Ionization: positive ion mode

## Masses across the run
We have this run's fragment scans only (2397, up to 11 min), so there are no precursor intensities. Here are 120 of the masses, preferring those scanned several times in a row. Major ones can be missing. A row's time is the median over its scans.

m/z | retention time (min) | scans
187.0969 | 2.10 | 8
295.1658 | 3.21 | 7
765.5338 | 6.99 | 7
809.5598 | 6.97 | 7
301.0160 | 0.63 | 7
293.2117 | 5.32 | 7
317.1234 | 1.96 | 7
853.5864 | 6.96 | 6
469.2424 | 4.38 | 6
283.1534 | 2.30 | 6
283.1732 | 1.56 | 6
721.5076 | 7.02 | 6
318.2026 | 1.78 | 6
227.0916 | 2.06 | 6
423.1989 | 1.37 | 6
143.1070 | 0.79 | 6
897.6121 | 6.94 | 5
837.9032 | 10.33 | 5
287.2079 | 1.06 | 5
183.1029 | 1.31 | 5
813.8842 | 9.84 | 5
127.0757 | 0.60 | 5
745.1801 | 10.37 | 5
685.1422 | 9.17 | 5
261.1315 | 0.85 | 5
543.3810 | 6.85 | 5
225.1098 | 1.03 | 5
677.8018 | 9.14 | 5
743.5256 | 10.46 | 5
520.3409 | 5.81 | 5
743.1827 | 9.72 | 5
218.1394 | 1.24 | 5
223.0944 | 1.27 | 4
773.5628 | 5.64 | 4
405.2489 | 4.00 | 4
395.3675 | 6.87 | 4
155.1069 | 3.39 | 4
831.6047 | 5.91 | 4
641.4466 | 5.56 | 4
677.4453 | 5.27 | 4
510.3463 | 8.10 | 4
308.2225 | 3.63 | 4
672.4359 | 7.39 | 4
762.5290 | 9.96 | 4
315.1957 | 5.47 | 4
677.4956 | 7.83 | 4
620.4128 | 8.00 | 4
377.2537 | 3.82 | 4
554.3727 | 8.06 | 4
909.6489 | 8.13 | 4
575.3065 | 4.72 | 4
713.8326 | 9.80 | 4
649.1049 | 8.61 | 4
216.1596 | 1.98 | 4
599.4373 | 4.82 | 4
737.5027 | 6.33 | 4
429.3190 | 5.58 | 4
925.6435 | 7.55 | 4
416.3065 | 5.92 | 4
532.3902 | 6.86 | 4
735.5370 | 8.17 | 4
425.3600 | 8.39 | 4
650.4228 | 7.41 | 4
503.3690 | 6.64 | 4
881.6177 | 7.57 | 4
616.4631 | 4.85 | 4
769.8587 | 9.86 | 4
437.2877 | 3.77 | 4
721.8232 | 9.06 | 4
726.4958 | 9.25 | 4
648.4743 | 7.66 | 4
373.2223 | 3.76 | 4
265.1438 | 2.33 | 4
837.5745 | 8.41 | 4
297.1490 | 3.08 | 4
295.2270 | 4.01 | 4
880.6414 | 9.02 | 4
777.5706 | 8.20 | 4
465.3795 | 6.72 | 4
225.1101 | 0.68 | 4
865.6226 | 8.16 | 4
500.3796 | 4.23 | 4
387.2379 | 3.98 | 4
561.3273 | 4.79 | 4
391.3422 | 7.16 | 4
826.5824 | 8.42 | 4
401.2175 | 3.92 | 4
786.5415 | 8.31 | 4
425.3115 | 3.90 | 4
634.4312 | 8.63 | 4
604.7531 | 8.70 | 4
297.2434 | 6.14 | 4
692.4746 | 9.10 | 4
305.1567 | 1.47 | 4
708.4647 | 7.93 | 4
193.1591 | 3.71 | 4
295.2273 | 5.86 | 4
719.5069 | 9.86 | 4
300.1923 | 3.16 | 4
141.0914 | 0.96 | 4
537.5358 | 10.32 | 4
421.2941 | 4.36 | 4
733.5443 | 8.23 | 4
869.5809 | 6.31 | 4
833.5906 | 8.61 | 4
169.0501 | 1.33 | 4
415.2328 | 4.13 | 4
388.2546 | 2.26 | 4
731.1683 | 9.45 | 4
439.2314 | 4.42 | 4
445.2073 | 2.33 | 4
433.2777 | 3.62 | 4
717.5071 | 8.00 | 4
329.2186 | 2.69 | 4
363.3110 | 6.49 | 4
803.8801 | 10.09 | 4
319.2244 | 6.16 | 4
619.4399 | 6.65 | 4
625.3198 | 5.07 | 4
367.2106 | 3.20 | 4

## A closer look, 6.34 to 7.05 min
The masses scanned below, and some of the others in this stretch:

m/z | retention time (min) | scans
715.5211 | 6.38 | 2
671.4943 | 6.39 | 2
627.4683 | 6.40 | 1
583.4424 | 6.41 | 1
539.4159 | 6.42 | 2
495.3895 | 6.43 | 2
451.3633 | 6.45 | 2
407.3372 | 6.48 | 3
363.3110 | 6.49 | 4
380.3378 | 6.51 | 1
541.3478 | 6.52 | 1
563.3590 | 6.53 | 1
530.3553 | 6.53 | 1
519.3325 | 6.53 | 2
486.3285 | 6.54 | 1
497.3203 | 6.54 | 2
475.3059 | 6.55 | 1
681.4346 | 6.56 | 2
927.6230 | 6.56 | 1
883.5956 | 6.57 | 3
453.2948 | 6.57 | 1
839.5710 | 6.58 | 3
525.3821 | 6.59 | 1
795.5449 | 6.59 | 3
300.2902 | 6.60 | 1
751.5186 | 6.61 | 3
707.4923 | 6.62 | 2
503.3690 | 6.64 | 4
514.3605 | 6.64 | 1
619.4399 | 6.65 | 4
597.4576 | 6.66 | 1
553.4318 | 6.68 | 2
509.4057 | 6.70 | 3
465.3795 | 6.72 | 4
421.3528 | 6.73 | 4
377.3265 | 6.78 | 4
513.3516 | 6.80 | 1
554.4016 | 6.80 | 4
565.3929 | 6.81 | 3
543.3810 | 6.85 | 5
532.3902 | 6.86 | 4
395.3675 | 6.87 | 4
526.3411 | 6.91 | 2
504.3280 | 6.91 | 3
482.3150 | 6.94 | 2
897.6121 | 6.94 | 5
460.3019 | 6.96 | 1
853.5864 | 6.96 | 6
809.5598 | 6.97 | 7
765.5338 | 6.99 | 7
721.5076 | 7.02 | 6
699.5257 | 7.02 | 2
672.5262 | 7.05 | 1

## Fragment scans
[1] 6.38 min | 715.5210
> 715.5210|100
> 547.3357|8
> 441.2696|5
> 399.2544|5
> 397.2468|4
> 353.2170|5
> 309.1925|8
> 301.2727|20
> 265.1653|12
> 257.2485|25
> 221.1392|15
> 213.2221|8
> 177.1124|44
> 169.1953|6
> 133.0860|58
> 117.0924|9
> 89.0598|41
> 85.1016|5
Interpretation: Ion C36H75O13+, likely [M+H]+ of C36H74O13; structure open. Estimated probability 0.96.
Peak formulas, by exact mass:
  m/z 85.1016 C6H13+
  m/z 89.0598 C4H9O2+
  m/z 133.0860 C6H13O3+
  m/z 169.1953 C12H25+
  m/z 177.1124 C8H17O4+
  m/z 265.1653 C12H25O6+
  m/z 301.2727 C18H37O3+
  m/z 353.2170 C16H33O8+
  m/z 441.2696 C20H41O10+
  m/z 715.5210 precursor

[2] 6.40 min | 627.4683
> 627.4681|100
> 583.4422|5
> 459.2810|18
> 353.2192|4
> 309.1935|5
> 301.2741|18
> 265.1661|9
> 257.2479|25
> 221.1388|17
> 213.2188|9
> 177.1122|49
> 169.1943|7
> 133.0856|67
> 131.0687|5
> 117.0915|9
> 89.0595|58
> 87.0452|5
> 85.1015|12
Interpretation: Ion C32H67O11+, likely [M+H]+ of C32H66O11; structure open. Estimated probability 0.98. Likely class: Organooxygen compounds.
Ranked candidates for C32H66O11 [M+H]+:
  CCCCCCCCCCCCOCCOCCOCCOCCOCCOCCOCCOCCOCCOCCO 46%
  other 54%
Peak formulas, by exact mass:
  m/z 85.1015 C6H13+
  m/z 89.0595 C4H9O2+
  m/z 117.0915 C6H13O2+
  m/z 133.0856 C6H13O3+
  m/z 169.1943 C12H25+
  m/z 177.1122 C8H17O4+
  m/z 221.1388 C10H21O5+
  m/z 257.2479 C16H33O2+
  m/z 301.2741 C18H37O3+
  m/z 459.2810 C20H43O11+
  m/z 583.4422 C30H63O10+
  m/z 627.4681 precursor

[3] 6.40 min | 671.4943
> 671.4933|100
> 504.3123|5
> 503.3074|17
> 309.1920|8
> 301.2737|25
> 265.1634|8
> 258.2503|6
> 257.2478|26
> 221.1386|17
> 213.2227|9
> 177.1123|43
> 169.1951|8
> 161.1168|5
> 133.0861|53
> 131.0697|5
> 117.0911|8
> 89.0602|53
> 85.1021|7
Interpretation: Ion C34H71O12+, likely [M+H]+ of C34H70O12; structure open. Estimated probability 0.96.
Ranked candidates for C34H70O12 [M+H]+:
  CCCCCCCCCCCCOCCOCCOCCOCCOCCOCCOCCOCCOCCOCCOCCO 45%
  other 55%
Peak formulas, by exact mass:
  m/z 89.0602 C4H9O2+
  m/z 117.0911 C6H13O2+
  m/z 131.0697 C6H11O3+
  m/z 133.0861 C6H13O3+
  m/z 161.1168 C8H17O3+
  m/z 169.1951 C12H25+
  m/z 177.1123 C8H17O4+
  m/z 221.1386 C10H21O5+
  m/z 257.2478 C16H33O2+
  m/z 265.1634 C12H25O6+
  m/z 301.2737 C18H37O3+
  m/z 503.3074 C22H47O12+
  m/z 671.4933 precursor

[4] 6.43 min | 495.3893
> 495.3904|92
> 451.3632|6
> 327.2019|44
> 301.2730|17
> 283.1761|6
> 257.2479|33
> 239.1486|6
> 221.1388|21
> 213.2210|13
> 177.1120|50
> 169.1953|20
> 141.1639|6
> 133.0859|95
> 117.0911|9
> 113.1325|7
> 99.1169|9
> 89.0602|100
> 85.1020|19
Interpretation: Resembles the [M+H]+ spectrum of Laureth-5 (CCCCCCCCCCCCOCCOCCOCCOCCOCCO, m/z 407.3367); the precursor differs by +C4H8O2. That gives C26H54O8 ([M+H]+). Treat the relationship as a lead only.
Peak formulas, by exact mass:
  m/z 85.1020 C6H13+
  m/z 89.0602 C4H9O2+
  m/z 99.1169 C7H15+
  m/z 113.1325 C8H17+
  m/z 117.0911 C6H13O2+
  m/z 133.0859 C6H13O3+
  m/z 169.1953 C12H25+
  m/z 177.1120 C8H17O4+
  m/z 221.1388 C10H21O5+
  m/z 239.1486 C10H23O6+
  m/z 257.2479 C16H33O2+
  m/z 327.2019 C14H31O8+
  m/z 495.3904 precursor

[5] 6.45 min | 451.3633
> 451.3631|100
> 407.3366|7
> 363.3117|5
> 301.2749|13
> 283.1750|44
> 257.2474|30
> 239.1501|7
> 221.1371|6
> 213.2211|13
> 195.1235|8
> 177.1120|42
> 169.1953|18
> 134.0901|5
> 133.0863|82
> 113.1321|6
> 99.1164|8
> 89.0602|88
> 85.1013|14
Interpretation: Ion C24H51O7+, likely [M+H]+ of C24H50O7; structure open. Estimated probability 0.99.
Ranked candidates for C24H50O7 [M+H]+:
  Hexaethylene glycol monododecyl ether, CCCCCCCCCCCCOCCOCCOCCOCCOCCOCCO 46%
  other 54%
Peak formulas, by exact mass:
  m/z 85.1013 C6H13+
  m/z 99.1164 C7H15+
  m/z 113.1321 C8H17+
  m/z 169.1953 C12H25+
  m/z 213.2211 C14H29O+
  m/z 257.2474 C16H33O2+
  m/z 283.1750 C12H27O7+
  m/z 407.3366 C22H47O6+
  m/z 451.3631 precursor

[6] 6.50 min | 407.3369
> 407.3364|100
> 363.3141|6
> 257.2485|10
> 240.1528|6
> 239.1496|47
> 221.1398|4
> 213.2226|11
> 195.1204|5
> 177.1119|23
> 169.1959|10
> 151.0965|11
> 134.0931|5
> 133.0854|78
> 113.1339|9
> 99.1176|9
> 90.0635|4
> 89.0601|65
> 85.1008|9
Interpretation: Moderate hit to Laureth-5, O(CCOCCOCCO)CCOCCOCCCCCCCCCCCC; C22H46O6 as [M+H]+. The formula is firmer than the structure. Branching and double-bond position are not determined by this spectrum.
Peak formulas, by exact mass:
  m/z 85.1008 C6H13+
  m/z 99.1176 C7H15+
  m/z 151.0965 C6H15O4+
  m/z 239.1496 C10H23O6+
  m/z 407.3364 precursor

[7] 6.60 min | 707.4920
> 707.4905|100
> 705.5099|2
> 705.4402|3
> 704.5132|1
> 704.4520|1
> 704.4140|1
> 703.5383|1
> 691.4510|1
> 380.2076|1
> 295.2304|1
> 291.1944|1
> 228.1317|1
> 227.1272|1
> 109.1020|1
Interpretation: Tentative composition C35H72NaO12+. Another ion of the same compound would help confirm this.

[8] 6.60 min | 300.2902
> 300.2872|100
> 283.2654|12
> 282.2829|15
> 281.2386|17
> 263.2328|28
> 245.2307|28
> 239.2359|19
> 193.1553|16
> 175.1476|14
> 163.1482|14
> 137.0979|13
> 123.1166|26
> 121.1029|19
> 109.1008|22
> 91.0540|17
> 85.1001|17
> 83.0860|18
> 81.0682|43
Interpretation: Small ions: 91.0540 C7H7+, 83.0860 C6H11+. Commonly read as 91.0540 (benzyl or tropylium), though other structures fit.

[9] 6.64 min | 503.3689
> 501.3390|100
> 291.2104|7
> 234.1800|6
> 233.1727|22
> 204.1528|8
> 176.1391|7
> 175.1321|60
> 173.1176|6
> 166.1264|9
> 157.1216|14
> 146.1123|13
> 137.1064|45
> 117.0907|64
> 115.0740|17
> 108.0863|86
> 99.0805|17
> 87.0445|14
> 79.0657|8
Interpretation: Small ions: 173.1176 C9H17O3+, 137.1064 C8H13N2+, 117.0907 C6H13O2+, 99.0805 C6H11O+, 87.0445 C4H7O2+.

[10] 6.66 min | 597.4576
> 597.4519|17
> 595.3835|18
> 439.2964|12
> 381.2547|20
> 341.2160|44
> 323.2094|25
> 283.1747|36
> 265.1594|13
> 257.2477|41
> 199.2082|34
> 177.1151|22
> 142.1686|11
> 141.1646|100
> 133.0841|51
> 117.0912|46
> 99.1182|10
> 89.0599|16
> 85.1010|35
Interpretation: Composition C31H65O10+; not identified further. A better scan would help confirm this.

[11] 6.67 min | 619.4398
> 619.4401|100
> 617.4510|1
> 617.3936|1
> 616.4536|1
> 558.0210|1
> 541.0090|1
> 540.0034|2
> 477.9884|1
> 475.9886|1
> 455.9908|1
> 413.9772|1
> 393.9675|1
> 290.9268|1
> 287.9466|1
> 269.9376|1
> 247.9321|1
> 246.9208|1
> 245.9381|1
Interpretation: Composition C31H64NaO10+; not identified further. Another ion of the same compound would help confirm this.

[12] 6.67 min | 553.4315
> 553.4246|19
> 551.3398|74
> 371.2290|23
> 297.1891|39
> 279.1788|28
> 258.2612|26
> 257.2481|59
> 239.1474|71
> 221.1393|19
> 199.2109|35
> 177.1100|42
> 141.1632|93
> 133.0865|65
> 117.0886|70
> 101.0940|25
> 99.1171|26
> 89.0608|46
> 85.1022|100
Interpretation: Tentative composition C29H61O9+. A better scan would help confirm this.

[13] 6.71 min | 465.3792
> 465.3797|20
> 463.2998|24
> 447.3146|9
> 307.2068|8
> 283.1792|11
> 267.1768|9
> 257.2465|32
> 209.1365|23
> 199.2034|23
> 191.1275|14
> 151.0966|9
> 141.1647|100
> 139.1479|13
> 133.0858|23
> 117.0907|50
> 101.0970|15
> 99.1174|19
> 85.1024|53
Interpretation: Tentative composition C25H53O7+. A better scan would help confirm this.

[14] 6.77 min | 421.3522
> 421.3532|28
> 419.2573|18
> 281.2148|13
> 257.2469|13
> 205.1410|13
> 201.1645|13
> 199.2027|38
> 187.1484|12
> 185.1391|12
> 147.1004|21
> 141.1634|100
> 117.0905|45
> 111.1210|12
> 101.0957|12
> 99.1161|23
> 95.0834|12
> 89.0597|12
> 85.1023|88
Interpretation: Ion C23H49O6+, likely [M+H]+ of C23H48O6; structure open. A better scan would help confirm this. Estimated probability 0.71.
Peak formulas, by exact mass:
  m/z 99.1161 C7H15+
  m/z 101.0957 C6H13O+
  m/z 117.0905 C6H13O2+
  m/z 141.1634 C10H21+
  m/z 147.1004 C7H15O3+
  m/z 187.1484 C14H19+
  m/z 257.2469 C16H33O2+
  m/z 421.3532 precursor

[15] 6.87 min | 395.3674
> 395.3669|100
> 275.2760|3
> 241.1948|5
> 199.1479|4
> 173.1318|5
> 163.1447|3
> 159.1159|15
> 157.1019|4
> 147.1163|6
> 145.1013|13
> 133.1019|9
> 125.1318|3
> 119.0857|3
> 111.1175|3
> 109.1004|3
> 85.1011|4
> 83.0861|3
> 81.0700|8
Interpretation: Tentative composition C29H47+. Estimated probability 0.88.
Ranked candidates:
  Ikshusterol, CCC(CCC(C)C1CCC2C3C(O)C=C4CC(O)CCC4(C)C3CCC12C)C(C)C as [M+H-2H2O]+ 19%
  Stigmast-4-ene-3,6-diol, CCC(CCC(C)C1CCC2C3CC(O)C4=CC(O)CCC4(C)C3CCC12C)C(C)C as [M+H-2H2O]+ 4%
  CCC(CCC(C)C1CCC2C3C=CC4=CC=CCC4(C)C3CCC12C)C(C)C as [M+H]+ 4%
  other 73%
Peak formulas, by exact mass:
  m/z 81.0700 C6H9+
  m/z 83.0861 C6H11+
  m/z 85.1011 C6H13+
  m/z 109.1004 C8H13+
  m/z 111.1175 C8H15+
  m/z 119.0857 C9H11+
  m/z 125.1318 C9H17+
  m/z 133.1019 C10H13+
  m/z 145.1013 C11H13+
  m/z 147.1163 C11H15+
  m/z 159.1159 C12H15+
  m/z 173.1318 C13H17+
  m/z 199.1479 C15H19+
  m/z 241.1948 C18H25+
  m/z 395.3669 precursor

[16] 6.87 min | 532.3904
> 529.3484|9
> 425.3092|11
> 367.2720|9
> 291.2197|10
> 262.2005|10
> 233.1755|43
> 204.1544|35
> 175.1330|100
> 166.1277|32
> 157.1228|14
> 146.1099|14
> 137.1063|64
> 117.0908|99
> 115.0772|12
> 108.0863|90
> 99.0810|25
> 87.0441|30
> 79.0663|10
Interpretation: Small ions: 137.1063 C8H13N2+, 117.0908 C6H13O2+, 99.0810 C6H11O+, 87.0441 C4H7O2+.

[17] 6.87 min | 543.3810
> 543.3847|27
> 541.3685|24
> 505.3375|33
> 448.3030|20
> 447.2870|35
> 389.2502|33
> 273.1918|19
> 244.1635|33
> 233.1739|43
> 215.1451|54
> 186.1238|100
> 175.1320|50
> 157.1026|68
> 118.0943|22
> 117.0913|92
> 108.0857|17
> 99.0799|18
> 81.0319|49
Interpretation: Small ions: 117.0913 C6H13O2+.

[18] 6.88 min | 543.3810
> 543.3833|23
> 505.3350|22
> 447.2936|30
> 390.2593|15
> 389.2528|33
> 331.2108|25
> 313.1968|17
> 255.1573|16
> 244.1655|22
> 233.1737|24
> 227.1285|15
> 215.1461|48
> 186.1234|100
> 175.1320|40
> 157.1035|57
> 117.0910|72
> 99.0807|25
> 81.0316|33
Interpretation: Small ions: 117.0910 C6H13O2+, 99.0807 C6H11O+.

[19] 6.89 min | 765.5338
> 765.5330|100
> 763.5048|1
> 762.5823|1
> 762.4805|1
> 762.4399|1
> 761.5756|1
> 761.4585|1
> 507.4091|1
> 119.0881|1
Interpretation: Tentative composition C38H78NaO13+. Another ion of the same compound would help confirm this.

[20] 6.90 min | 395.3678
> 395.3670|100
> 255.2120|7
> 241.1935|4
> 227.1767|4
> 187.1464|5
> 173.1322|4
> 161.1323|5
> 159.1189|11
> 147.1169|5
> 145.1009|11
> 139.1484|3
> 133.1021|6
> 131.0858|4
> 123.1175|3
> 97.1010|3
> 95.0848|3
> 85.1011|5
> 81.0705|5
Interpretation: Tentative composition C29H47+.

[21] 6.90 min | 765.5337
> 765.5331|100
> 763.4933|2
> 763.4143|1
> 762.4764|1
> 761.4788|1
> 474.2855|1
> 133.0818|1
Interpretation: Tentative composition C38H78NaO13+. Another ion of the same compound would help confirm this.

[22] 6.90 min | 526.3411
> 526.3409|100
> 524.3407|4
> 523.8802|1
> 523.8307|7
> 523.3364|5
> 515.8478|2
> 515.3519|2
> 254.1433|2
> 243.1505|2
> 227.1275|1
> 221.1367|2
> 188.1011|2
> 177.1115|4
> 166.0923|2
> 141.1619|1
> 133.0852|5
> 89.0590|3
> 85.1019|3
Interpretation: Small ions: 89.0590 C4H9O2+. Commonly read as 89.0590 (polyethylene glycol unit), though other structures fit.

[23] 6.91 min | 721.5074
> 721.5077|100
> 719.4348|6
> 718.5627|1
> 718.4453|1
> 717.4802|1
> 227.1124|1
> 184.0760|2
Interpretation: Tentative composition C36H74NaO12+. Another ion of the same compound would help confirm this.

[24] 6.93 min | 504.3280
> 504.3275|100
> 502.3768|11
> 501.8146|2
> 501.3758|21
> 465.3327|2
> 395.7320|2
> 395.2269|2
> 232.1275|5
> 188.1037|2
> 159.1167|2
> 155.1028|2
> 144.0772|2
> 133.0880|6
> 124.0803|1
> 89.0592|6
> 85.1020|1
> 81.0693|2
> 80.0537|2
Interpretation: Small ions: 159.1167 C12H15+, 89.0592 C4H9O2+, 81.0693 C6H9+. Commonly read as 89.0592 (polyethylene glycol unit), though other structures fit.

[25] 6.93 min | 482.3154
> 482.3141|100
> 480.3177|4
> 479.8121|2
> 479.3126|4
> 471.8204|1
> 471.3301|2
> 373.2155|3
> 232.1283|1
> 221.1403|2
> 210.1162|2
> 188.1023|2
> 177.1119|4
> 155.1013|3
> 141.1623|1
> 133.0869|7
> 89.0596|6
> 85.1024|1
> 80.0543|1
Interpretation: Small ions: 89.0596 C4H9O2+. Commonly read as 89.0596 (polyethylene glycol unit), though other structures fit.

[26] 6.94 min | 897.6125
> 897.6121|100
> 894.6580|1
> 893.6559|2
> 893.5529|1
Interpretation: Tentative composition C44H90NaO16+. Another ion of the same compound would help confirm this.

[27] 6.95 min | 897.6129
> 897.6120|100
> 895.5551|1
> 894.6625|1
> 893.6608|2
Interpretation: Tentative composition C44H90NaO16+. Another ion of the same compound would help confirm this.

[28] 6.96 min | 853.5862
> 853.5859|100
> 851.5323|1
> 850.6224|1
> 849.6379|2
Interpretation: Tentative composition C42H86NaO15+. Another ion of the same compound would help confirm this.

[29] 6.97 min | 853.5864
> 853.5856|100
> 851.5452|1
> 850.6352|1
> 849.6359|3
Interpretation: Tentative composition C42H86NaO15+. Another ion of the same compound would help confirm this.

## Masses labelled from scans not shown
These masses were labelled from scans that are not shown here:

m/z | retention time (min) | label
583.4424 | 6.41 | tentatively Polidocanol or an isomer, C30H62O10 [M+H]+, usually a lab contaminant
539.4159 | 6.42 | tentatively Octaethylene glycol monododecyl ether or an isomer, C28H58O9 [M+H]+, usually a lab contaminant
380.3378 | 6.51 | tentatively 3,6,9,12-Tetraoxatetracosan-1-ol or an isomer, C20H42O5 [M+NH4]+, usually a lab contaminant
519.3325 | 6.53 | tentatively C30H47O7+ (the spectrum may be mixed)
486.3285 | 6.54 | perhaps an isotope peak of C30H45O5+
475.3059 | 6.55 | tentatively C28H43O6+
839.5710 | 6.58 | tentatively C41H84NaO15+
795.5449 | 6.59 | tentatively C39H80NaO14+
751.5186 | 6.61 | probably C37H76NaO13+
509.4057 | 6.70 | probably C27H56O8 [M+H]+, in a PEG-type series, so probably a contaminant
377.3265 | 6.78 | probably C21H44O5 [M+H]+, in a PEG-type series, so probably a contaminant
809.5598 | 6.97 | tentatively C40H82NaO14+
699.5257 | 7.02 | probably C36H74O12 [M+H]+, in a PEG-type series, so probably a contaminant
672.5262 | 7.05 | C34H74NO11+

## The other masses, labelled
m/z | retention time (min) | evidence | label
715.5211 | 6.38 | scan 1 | probably C36H74O13 [M+H]+, in a PEG-type series, so probably a contaminant
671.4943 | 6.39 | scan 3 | probably C34H70O12 [M+H]+, in a PEG-type series, so probably a contaminant
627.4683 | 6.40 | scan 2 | probably C32H66O11 [M+H]+, in a PEG-type series, so probably a contaminant
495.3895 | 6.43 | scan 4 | probably C26H54O8 [M+H]+, in a PEG-type series, so probably a contaminant
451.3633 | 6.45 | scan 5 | probably C24H50O7 [M+H]+, in a PEG-type series, so probably a contaminant
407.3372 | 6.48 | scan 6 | tentatively Laureth-5 or an isomer, C22H46O6 [M+H]+, usually a lab contaminant
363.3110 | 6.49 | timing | probably [M+H]+ of the molecule that gives 380.3378 (tentatively 3,6,9,12-Tetraoxatetracosan-1-ol or an isomer), usually a lab contaminant
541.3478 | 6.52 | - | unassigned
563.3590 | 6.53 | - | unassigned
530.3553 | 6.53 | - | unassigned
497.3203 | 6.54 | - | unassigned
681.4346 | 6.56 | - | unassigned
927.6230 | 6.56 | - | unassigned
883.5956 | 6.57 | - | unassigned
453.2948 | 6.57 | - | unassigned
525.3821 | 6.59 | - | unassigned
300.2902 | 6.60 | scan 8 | unassigned
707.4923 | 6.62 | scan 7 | tentatively C35H72NaO12+
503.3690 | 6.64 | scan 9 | unassigned
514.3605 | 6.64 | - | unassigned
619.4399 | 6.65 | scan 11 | probably C31H64NaO10+
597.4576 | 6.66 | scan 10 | probably C31H65O10+, in a PEG-type series, so probably a contaminant
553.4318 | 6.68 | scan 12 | tentatively C29H61O9+, in a PEG-type series, so probably a contaminant
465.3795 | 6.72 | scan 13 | tentatively C25H53O7+, in a PEG-type series, so probably a contaminant
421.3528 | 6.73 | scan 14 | probably C23H48O6 [M+H]+, in a PEG-type series, so probably a contaminant
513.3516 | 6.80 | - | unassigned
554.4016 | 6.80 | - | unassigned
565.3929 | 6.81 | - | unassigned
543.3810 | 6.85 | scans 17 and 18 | unassigned
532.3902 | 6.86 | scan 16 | unassigned
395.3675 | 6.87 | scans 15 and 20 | tentatively C29H47+
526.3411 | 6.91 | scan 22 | unassigned
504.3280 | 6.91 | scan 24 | unassigned
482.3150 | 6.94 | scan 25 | unassigned
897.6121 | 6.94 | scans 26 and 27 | tentatively C44H90NaO16+
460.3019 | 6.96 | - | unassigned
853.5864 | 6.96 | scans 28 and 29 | tentatively C42H86NaO15+
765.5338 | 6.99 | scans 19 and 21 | tentatively C38H78NaO13+
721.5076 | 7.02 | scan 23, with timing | probably [M+Na]+ of the molecule that gives 699.5257 (C36H74O12), in a PEG-type series, so probably a contaminant

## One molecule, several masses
- At 6.51 min, 2 masses probably come from one molecule, tentatively 3,6,9,12-Tetraoxatetracosan-1-ol or an isomer (C20H42O5), usually a lab contaminant: 380.3378 [M+NH4]+ and 363.3110 [M+H]+.
- At 7.02 min, 2 masses probably come from one molecule, C36H74O12, in a PEG-type series, so probably a contaminant: 699.5257 [M+H]+ and 721.5076 [M+Na]+.